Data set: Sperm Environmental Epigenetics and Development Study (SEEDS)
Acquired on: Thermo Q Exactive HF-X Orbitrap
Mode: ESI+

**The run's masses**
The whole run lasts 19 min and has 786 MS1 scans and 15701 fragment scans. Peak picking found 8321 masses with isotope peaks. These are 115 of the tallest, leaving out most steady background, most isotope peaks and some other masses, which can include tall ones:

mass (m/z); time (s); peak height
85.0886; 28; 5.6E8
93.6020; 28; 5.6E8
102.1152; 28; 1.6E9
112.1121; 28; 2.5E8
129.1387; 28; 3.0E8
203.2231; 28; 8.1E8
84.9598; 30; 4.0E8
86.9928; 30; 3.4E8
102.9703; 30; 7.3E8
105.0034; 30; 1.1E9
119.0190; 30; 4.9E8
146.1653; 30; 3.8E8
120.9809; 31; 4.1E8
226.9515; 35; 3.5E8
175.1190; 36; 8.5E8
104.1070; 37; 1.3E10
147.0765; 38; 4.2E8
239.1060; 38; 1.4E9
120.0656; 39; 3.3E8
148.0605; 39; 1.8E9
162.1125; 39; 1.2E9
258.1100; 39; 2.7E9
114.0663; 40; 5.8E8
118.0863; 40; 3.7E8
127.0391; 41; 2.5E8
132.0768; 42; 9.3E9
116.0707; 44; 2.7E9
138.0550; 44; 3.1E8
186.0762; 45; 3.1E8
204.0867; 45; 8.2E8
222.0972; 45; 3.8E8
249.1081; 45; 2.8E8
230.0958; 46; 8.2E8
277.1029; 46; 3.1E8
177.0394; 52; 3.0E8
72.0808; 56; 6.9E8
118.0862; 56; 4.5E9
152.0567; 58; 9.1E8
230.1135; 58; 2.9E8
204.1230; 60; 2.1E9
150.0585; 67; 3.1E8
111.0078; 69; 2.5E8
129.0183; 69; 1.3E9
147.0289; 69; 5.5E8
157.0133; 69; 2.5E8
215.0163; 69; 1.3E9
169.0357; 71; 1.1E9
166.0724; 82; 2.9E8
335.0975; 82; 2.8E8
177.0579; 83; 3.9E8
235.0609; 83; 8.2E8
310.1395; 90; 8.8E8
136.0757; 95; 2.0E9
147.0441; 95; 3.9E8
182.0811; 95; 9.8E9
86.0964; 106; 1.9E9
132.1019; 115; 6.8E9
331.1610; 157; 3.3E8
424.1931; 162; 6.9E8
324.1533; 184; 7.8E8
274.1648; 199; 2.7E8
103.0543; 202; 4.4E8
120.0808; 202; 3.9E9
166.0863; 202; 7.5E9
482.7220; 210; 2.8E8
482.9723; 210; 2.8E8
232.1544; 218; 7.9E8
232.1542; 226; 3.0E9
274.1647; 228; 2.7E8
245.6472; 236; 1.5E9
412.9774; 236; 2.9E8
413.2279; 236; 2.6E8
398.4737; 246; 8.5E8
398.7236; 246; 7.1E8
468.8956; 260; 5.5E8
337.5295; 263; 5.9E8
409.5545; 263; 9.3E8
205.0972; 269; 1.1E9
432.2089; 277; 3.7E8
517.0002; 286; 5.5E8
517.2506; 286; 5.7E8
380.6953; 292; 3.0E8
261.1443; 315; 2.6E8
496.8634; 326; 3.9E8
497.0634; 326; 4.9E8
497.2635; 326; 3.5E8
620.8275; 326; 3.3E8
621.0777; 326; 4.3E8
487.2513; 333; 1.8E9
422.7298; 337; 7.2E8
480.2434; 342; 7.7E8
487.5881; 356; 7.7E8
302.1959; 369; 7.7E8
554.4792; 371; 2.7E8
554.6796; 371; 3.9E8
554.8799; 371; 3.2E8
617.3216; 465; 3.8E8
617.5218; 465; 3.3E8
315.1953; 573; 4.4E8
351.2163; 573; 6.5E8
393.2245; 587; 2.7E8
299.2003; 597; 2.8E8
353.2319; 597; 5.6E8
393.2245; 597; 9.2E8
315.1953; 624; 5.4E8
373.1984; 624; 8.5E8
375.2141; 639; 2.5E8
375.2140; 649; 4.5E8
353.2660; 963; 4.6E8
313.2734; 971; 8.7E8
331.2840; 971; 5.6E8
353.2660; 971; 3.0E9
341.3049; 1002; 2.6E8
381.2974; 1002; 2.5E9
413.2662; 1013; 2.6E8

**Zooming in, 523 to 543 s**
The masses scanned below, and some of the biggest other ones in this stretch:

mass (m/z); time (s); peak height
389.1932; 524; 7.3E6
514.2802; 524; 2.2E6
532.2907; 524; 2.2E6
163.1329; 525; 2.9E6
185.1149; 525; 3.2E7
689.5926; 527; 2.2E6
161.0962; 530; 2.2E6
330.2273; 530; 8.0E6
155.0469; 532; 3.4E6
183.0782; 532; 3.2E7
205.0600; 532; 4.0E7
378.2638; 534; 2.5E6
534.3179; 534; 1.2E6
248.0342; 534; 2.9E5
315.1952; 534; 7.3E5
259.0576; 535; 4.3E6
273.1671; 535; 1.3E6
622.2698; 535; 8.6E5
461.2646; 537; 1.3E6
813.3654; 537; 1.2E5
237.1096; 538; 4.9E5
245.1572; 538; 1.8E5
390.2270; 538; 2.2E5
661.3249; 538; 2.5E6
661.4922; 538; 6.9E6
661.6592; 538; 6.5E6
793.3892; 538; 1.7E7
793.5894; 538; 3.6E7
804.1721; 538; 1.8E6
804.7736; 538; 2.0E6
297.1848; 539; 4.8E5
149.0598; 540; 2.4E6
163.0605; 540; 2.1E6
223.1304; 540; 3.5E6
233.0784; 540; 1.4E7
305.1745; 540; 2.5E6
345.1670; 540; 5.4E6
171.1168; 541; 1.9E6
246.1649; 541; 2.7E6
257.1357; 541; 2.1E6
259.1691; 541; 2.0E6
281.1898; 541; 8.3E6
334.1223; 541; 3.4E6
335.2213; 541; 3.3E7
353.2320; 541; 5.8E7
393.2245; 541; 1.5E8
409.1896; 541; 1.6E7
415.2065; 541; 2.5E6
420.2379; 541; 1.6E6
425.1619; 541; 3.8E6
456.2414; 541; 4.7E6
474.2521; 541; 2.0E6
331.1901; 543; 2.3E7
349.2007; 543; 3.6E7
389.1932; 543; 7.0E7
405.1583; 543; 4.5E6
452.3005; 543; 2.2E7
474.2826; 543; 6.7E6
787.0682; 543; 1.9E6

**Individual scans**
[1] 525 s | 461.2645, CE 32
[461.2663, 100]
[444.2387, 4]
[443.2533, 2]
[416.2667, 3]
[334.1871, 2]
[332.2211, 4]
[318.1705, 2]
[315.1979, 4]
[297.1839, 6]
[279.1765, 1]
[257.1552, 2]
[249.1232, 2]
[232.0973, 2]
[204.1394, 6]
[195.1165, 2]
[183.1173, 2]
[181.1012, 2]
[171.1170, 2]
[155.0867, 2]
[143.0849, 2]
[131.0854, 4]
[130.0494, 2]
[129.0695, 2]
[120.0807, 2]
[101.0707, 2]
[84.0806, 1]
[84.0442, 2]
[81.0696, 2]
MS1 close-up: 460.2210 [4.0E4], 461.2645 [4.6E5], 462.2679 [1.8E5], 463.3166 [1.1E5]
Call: Ion C25H37N2O6+, likely [M+H]+ of C25H36N2O6; structure open. Confidence 0.74.
Ranked candidates for C25H36N2O6 [M+H]+: 19% Platencin A5, C=C1CC23C=CC(=O)C(C)(CCCC(C)C(=O)NC(CCC(N)=O)C(=O)O)C2CC1CC3O; 3% NC(=O)CCC(NC(=O)CCCC=CCC1C=CC(=O)C1=CC=CCCCCCO)C(=O)O (in silico); 78% none of these
Peak assignments: m/z 81.0696 C6H9+; m/z 84.0442 C4H6NO+; m/z 84.0806 C5H10N+; m/z 101.0707 C4H9N2O+; m/z 120.0807 C8H10N+; m/z 129.0695 C10H9+; m/z 130.0494 C5H8NO3+; m/z 131.0854 C10H11+; m/z 143.0849 C11H11+; m/z 171.1170 C13H15+; m/z 181.1012 C14H13+; m/z 183.1173 C14H15+; m/z 195.1165 C15H15+; m/z 204.1394 C13H18NO+; m/z 232.0973 C13H14NO3+; m/z 249.1232 C13H17N2O3+; m/z 315.1979 C23H25N+•; m/z 318.1705 C18H24NO4+; m/z 332.2211 C20H30NO3+; m/z 416.2667 C24H36N2O4+•; m/z 443.2533 C25H35N2O5+ (H2O lost); m/z 444.2387 C25H34NO6+ (NH3 lost); m/z 461.2663 C25H37N2O6+ (precursor)

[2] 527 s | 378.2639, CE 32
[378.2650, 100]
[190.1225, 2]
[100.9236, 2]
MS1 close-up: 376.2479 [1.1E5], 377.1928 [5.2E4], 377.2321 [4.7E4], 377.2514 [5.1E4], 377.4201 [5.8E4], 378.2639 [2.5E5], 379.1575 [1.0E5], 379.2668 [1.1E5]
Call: Tentative composition C22H36NO4+. This scan alone may not settle the call.

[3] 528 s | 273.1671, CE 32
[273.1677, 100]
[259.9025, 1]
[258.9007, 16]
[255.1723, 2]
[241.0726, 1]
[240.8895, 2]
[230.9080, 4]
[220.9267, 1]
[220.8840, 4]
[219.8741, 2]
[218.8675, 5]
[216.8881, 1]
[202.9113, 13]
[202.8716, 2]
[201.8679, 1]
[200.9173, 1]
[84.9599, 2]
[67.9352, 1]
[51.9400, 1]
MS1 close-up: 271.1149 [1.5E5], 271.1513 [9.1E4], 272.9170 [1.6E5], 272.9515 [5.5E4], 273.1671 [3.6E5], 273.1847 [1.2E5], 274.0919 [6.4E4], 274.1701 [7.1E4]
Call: Reads as inorganic or metal-containing ion. Confidence 0.80.

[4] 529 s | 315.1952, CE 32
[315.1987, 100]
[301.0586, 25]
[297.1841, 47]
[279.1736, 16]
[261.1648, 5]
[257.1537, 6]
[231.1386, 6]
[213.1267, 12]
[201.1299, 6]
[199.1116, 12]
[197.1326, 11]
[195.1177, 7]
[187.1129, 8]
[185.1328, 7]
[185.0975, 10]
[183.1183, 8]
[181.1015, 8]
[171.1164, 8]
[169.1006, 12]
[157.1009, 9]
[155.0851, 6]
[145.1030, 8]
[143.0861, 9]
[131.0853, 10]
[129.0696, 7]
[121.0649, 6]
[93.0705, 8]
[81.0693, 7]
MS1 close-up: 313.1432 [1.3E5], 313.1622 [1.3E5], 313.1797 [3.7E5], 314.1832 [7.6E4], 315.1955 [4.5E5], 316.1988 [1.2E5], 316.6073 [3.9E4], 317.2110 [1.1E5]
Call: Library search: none. Formula: undetermined. Losses from the precursor: H2O to 297.1841, 2 H2O to 279.1736, 3 H2O to 261.1648. Fragments with one fitting formula: 171.1164 C13H15+, 157.1009 C12H13+, 155.0851 C12H11+, 143.0861 C11H11+, 131.0853 C10H11+, 129.0696 C10H9+, 121.0649 C8H9O+, 93.0705 C7H9+.

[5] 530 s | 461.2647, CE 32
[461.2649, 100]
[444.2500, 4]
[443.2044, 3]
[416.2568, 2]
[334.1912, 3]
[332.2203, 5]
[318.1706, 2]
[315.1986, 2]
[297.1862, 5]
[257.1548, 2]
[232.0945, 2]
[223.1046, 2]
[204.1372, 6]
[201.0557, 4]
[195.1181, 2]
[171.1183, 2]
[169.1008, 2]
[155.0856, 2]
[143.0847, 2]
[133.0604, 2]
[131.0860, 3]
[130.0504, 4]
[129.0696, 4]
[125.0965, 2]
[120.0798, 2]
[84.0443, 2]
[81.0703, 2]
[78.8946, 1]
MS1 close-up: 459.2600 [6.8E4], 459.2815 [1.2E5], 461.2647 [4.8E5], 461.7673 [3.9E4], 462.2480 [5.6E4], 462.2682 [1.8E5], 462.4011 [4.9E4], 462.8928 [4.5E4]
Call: Ion C25H37N2O6+, likely [M+H]+ of C25H36N2O6; structure open. This scan alone may not settle the call. Confidence 0.70.
Ranked candidates for C25H36N2O6 [M+H]+: 14% Platencin A5, C=C1CC23C=CC(=O)C(C)(CCCC(C)C(=O)NC(CCC(N)=O)C(=O)O)C2CC1CC3O; 86% none of these
Peak assignments: m/z 81.0703 C6H9+; m/z 84.0443 C4H6NO+; m/z 125.0965 C8H13O+; m/z 129.0696 C10H9+; m/z 130.0504 C5H8NO3+; m/z 131.0860 C10H11+; m/z 133.0604 C4H9N2O3+; m/z 143.0847 C11H11+; m/z 155.0856 C12H11+; m/z 169.1008 C13H13+; m/z 201.0557 C12H9O3+; m/z 257.1548 C17H21O2+; m/z 297.1862 C20H25O2+; m/z 315.1986 C23H25N+•; m/z 318.1706 C18H24NO4+; m/z 461.2649 C25H37N2O6+ (precursor)

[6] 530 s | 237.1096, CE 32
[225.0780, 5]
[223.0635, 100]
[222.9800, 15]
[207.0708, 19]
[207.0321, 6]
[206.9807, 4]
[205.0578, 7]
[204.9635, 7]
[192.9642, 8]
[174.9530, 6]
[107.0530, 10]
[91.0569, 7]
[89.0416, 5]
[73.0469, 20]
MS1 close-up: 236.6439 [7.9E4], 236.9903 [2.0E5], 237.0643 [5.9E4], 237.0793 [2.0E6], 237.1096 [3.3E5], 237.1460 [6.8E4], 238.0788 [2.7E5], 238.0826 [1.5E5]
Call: Reads as siloxane background ion. Confidence 0.95. The spectrum may be mixed.

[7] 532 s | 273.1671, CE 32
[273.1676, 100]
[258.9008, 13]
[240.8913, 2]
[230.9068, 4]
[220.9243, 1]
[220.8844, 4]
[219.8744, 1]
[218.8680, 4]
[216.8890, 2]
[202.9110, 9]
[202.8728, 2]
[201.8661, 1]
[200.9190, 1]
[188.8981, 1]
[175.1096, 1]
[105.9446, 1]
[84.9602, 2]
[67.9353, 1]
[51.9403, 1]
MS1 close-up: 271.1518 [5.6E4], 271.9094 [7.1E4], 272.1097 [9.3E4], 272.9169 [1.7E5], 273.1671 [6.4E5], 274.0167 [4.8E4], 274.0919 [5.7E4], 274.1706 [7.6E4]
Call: Reads as inorganic or metal-containing ion. Confidence 0.80.

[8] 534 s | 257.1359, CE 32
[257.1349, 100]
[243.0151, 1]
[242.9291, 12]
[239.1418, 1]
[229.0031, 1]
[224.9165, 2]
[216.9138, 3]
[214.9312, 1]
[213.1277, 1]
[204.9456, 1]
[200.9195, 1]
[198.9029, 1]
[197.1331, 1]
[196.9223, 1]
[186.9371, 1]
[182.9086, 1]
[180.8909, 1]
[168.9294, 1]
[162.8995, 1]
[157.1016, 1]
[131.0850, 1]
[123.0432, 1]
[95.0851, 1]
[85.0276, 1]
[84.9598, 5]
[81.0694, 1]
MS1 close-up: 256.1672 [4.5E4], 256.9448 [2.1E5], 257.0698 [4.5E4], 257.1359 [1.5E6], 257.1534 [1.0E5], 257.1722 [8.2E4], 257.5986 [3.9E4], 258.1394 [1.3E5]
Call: Reads as inorganic or metal-containing ion. Confidence 0.80.

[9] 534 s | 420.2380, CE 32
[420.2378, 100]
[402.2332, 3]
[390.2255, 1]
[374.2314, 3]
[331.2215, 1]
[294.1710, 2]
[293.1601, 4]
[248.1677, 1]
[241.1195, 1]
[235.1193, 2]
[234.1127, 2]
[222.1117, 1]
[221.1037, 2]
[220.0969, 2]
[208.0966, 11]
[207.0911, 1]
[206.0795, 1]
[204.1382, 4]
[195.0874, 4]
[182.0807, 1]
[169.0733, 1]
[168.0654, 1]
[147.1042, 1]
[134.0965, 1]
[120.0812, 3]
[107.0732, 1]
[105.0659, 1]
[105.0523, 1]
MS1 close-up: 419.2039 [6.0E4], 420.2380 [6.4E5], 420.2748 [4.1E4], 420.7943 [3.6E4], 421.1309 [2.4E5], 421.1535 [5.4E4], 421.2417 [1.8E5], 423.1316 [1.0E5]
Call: Ion C23H34NO6+, likely [M+H]+ of C23H33NO6; structure open. Confidence 0.81.
Peak assignments: m/z 120.0812 C8H10N+; m/z 134.0965 C9H12N+; m/z 147.1042 C10H13N+•; m/z 168.0654 C8H10NO3+; m/z 182.0807 C9H12NO3+; m/z 195.0874 C7H15O6+; m/z 204.1382 C13H18NO+; m/z 208.0966 C11H14NO3+; m/z 220.0969 C12H14NO3+; m/z 222.1117 C12H16NO3+; m/z 234.1127 C13H16NO3+; m/z 294.1710 C16H24NO4+; m/z 420.2378 C23H34NO6+ (precursor)

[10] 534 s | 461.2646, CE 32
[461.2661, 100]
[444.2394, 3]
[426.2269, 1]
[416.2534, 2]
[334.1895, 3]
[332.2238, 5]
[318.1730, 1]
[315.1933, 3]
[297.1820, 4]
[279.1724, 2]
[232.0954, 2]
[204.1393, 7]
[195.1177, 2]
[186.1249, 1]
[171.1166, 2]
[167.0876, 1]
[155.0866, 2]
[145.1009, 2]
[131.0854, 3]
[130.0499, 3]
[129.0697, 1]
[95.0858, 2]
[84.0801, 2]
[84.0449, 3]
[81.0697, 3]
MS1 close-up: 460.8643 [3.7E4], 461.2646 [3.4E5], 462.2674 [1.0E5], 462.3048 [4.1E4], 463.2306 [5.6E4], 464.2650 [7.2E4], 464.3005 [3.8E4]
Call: Ion C25H37N2O6+, likely [M+H]+ of C25H36N2O6; structure open. Confidence 0.72.
Ranked candidates for C25H36N2O6 [M+H]+: 19% Platencin A5, C=C1CC23C=CC(=O)C(C)(CCCC(C)C(=O)NC(CCC(N)=O)C(=O)O)C2CC1CC3O; 3% NC(=O)CCC(NC(=O)CCCC=CCC1C=CC(=O)C1=CC=CCCCCCO)C(=O)O (in silico); 78% none of these
Peak assignments: m/z 81.0697 C6H9+; m/z 84.0449 C4H6NO+; m/z 84.0801 C5H10N+; m/z 95.0858 C7H11+; m/z 129.0697 C10H9+; m/z 130.0499 C5H8NO3+; m/z 131.0854 C10H11+; m/z 145.1009 C11H13+; m/z 155.0866 C12H11+; m/z 171.1166 C13H15+; m/z 195.1177 C15H15+; m/z 204.1393 C13H18NO+; m/z 297.1820 C15H25N2O4+; m/z 332.2238 C23H28N2+•; m/z 334.1895 C18H26N2O4+•; m/z 426.2269 C25H32NO5+ (H2O + NH3 lost); m/z 444.2394 C25H34NO6+ (NH3 lost); m/z 461.2661 C25H37N2O6+ (precursor)

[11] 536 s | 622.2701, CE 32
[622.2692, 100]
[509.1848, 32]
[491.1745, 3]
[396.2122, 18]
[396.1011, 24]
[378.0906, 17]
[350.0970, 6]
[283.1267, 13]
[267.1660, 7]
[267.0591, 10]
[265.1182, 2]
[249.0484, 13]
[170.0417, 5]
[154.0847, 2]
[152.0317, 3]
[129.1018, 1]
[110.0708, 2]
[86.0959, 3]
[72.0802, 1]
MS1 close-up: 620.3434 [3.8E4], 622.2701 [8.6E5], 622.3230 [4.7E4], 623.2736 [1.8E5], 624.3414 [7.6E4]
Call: Ion C26H41N5NaO11+, likely [M+Na]+ of C26H41N5O11; structure open. Confidence 0.95.
Peak assignments: m/z 72.0802 C4H10N+; m/z 86.0959 C5H12N+; m/z 110.0708 C5H8N3+; m/z 129.1018 C6H13N2O+; m/z 152.0317 C5H7NNaO3+; m/z 154.0847 C6H13NNaO2+; m/z 249.0484 C9H10N2NaO5+; m/z 265.1182 C13H17N2O4+; m/z 267.0591 C9H12N2NaO6+; m/z 267.1660 C9H23N4O5+; m/z 283.1267 C11H20N2NaO5+; m/z 350.0970 C13H17N3NaO7+; m/z 491.1745 C20H28N4NaO9+; m/z 509.1848 C20H30N4NaO10+; m/z 622.2692 C26H41N5NaO11+ (precursor)

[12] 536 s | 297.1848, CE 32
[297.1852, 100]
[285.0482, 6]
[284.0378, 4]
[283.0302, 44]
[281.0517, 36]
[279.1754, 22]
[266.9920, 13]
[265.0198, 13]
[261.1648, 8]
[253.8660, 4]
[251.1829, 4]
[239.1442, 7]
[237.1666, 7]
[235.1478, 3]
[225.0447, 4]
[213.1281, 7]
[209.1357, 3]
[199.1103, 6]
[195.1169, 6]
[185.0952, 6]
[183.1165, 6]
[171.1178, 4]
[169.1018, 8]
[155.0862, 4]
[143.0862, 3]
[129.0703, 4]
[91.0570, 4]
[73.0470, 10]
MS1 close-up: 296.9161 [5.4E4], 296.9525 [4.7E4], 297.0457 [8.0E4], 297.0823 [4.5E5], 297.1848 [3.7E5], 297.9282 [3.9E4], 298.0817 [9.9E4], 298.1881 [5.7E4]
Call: Tentative composition C20H25O2+. The spectrum may be mixed.

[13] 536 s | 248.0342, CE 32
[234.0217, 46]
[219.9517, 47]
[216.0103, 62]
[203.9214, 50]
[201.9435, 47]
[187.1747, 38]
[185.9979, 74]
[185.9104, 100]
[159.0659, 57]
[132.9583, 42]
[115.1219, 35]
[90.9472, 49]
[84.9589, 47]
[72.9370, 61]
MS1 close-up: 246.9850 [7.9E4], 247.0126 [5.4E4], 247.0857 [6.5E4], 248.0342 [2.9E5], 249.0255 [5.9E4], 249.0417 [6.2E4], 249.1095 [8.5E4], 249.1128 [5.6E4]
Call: Reads as inorganic or metal-containing ion. Confidence 0.80.

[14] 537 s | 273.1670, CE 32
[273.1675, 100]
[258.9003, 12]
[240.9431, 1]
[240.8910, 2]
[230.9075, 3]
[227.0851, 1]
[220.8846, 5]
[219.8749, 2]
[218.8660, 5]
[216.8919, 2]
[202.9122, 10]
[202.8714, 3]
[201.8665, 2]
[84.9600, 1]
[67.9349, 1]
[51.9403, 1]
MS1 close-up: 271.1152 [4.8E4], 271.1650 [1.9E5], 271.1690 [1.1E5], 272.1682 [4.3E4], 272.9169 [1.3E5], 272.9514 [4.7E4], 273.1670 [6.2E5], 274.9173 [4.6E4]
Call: Reads as inorganic or metal-containing ion. Confidence 0.80.

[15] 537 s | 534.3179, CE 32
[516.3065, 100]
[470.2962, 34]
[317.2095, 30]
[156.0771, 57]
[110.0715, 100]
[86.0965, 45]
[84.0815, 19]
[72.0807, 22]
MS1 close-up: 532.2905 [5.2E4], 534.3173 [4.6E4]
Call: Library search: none. Tentative formulas, best first: C28H44N3O7+ 0.62; C29H48N3O2S2+ 0.38. Top candidate: [M+H]+ of C28H43N3O7. If C28H44N3O7+: assigned product ions: 516.3065 C28H42N3O6+, 156.0771 C6H10N3O2+, 110.0715 C5H8N3+, 86.0965 C5H12N+, 84.0815 C5H10N+, 72.0807 C4H10N+. Losses from the precursor: H2O to 516.3065.

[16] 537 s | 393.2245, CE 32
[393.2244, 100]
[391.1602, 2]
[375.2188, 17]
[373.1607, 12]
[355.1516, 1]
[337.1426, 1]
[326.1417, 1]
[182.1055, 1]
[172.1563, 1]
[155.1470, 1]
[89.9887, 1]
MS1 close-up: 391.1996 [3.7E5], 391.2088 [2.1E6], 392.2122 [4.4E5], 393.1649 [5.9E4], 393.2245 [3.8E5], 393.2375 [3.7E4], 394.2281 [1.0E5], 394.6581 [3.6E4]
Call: Tentative composition C20H34NaO6+. This scan alone may not settle the call.

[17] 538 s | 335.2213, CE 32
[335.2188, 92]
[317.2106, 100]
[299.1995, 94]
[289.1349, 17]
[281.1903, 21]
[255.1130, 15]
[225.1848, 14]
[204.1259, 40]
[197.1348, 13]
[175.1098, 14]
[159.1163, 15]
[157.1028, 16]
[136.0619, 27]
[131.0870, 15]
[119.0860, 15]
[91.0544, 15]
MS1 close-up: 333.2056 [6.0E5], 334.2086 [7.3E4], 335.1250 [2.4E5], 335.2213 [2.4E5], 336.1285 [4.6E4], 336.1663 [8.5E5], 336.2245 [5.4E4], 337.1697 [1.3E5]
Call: The ion is C20H31O4+.

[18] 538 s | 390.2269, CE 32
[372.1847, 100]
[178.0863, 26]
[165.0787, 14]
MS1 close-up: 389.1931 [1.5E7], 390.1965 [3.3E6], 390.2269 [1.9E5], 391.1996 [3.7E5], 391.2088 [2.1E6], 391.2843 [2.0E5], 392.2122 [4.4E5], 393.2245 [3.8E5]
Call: Tentative composition C22H32NO5+. The spectrum may be mixed.

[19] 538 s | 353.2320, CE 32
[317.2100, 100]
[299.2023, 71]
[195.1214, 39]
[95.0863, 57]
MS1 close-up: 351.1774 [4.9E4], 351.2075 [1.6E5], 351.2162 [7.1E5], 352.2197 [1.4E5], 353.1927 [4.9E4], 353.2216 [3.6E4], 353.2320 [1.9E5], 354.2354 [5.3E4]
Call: The ion is C20H33O5+.

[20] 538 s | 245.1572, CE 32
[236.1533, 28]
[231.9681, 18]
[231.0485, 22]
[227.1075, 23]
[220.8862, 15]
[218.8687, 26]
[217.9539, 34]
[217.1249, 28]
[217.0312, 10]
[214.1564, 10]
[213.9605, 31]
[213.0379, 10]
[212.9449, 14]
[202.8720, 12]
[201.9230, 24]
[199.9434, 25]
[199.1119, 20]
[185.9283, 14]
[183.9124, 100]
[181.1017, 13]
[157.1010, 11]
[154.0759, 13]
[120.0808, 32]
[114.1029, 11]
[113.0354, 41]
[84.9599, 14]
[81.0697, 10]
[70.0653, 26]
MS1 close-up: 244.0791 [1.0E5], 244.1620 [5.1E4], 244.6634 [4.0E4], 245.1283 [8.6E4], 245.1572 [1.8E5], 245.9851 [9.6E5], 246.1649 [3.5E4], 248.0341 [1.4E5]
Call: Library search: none. Formula: undetermined. Losses from the precursor: C2H4 to 217.1249. Fragments with one fitting formula: 81.0697 C6H9+.

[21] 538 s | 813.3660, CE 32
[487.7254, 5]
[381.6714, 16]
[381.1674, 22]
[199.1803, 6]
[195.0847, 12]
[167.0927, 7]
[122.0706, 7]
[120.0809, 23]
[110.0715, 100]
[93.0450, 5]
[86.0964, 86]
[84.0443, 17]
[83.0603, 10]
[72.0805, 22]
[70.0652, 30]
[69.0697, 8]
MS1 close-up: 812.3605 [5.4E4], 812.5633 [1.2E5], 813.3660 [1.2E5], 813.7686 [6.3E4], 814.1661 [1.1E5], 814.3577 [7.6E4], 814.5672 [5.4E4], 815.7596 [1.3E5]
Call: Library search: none. Formula: undetermined. Fragments with one fitting formula: 167.0927 C7H11N4O+, 120.0809 C8H10N+, 110.0715 C5H8N3+, 93.0450 C5H5N2+, 86.0964 C5H12N+, 84.0443 C4H6NO+, 83.0603 C4H7N2+, 72.0805 C4H10N+, 70.0652 C4H8N+, 69.0697 C5H9+.

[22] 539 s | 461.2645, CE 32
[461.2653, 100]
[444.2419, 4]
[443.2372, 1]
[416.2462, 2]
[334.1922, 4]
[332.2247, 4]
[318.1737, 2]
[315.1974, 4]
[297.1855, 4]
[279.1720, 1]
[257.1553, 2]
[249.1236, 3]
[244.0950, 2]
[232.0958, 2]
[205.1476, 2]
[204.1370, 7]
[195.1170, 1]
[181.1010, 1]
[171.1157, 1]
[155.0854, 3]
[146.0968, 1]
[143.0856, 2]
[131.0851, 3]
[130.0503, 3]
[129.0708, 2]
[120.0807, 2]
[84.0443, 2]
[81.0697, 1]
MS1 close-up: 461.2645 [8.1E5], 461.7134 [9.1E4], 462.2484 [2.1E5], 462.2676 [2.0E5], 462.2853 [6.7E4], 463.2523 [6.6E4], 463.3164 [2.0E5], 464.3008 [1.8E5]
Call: Ion C25H37N2O6+, likely [M+H]+ of C25H36N2O6; structure open. Confidence 0.74.
Ranked candidates for C25H36N2O6 [M+H]+: 19% Platencin A5, C=C1CC23C=CC(=O)C(C)(CCCC(C)C(=O)NC(CCC(N)=O)C(=O)O)C2CC1CC3O; 3% NC(=O)CCC(NC(=O)CCCC=CCC1C=CC(=O)C1=CC=CCCCCCO)C(=O)O (in silico); 78% none of these
Peak assignments: m/z 81.0697 C6H9+; m/z 84.0443 C4H6NO+; m/z 120.0807 C8H10N+; m/z 129.0708 C10H9+; m/z 130.0503 C5H8NO3+; m/z 131.0851 C10H11+; m/z 143.0856 C11H11+; m/z 146.0968 C10H12N+; m/z 155.0854 C12H11+; m/z 181.1010 C14H13+; m/z 195.1170 C15H15+; m/z 244.0950 C11H16O6+•; m/z 249.1236 C13H17N2O3+; m/z 297.1855 C20H25O2+; m/z 315.1974 C23H25N+•; m/z 332.2247 C23H28N2+•; m/z 334.1922 C23H26O2+•; m/z 461.2653 C25H37N2O6+ (precursor)

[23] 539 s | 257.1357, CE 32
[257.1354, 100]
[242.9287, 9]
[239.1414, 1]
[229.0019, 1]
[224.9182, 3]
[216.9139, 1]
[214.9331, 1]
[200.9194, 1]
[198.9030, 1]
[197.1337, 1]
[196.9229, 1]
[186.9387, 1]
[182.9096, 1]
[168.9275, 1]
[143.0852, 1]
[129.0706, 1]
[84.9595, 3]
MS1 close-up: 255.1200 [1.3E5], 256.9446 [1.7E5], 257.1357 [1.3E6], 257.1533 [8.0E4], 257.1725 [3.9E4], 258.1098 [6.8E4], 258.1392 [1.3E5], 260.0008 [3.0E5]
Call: Reads as inorganic or metal-containing ion. Confidence 0.80.

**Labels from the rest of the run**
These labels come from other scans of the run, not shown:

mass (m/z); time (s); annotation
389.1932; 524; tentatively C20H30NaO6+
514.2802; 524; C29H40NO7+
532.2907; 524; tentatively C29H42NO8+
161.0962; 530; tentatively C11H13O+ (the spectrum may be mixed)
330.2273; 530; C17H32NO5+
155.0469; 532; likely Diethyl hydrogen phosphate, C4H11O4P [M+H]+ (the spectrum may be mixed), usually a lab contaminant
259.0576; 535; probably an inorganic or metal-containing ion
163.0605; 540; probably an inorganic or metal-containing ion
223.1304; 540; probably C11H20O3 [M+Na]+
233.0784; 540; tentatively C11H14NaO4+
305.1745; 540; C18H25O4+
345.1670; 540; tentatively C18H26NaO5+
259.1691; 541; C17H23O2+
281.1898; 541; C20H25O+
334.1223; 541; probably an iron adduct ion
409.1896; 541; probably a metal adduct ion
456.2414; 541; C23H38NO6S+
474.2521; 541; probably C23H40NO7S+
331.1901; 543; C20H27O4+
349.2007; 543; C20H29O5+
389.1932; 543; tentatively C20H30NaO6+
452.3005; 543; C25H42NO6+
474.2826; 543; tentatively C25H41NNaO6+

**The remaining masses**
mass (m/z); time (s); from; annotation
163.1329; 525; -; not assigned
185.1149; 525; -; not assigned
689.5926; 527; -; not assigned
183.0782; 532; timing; probably [M+Na]+ of the molecule that gives 161.0962 (tentatively C11H12O)
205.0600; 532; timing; probably [M+2Na-H]+ of the molecule that gives 161.0962 (tentatively C11H12O)
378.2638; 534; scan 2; tentatively C22H36NO4+
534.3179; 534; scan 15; not assigned
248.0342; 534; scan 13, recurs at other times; probably an inorganic or metal-containing ion (perhaps background, or a peak's tail)
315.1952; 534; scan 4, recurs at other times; not assigned (perhaps background, or a peak's tail)
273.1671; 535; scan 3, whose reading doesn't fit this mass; not assigned
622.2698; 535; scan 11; probably C26H41N5O11 [M+Na]+
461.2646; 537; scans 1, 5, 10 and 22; probably C25H36N2O6 [M+H]+
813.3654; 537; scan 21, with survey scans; probably an isotope peak of 812.3622
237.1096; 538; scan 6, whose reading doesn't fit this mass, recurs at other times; not assigned (perhaps background, or a peak's tail)
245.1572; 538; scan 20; not assigned
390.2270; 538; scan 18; tentatively C22H32NO5+ (the spectrum may be mixed)
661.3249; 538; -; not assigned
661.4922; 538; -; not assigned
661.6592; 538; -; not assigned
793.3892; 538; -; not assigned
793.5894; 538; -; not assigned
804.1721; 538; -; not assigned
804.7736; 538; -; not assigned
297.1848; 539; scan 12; tentatively C20H25O2+ (the spectrum may be mixed)
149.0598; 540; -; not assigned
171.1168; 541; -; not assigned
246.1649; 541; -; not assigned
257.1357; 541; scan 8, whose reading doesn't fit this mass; not assigned
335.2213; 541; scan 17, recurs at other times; probably C20H31O4+ (perhaps background, or a peak's tail)
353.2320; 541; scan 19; probably C20H33O5+
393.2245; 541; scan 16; tentatively C20H34NaO6+
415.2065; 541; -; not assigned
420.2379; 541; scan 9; probably C23H33NO6 [M+H]+
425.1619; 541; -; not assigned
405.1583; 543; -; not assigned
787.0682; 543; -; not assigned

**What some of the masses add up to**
- At 530 s, 3 masses probably come from one molecule, C11H12O: 161.0962 [M+H]+, 183.0782 [M+Na]+ and 205.0600 [M+2Na-H]+.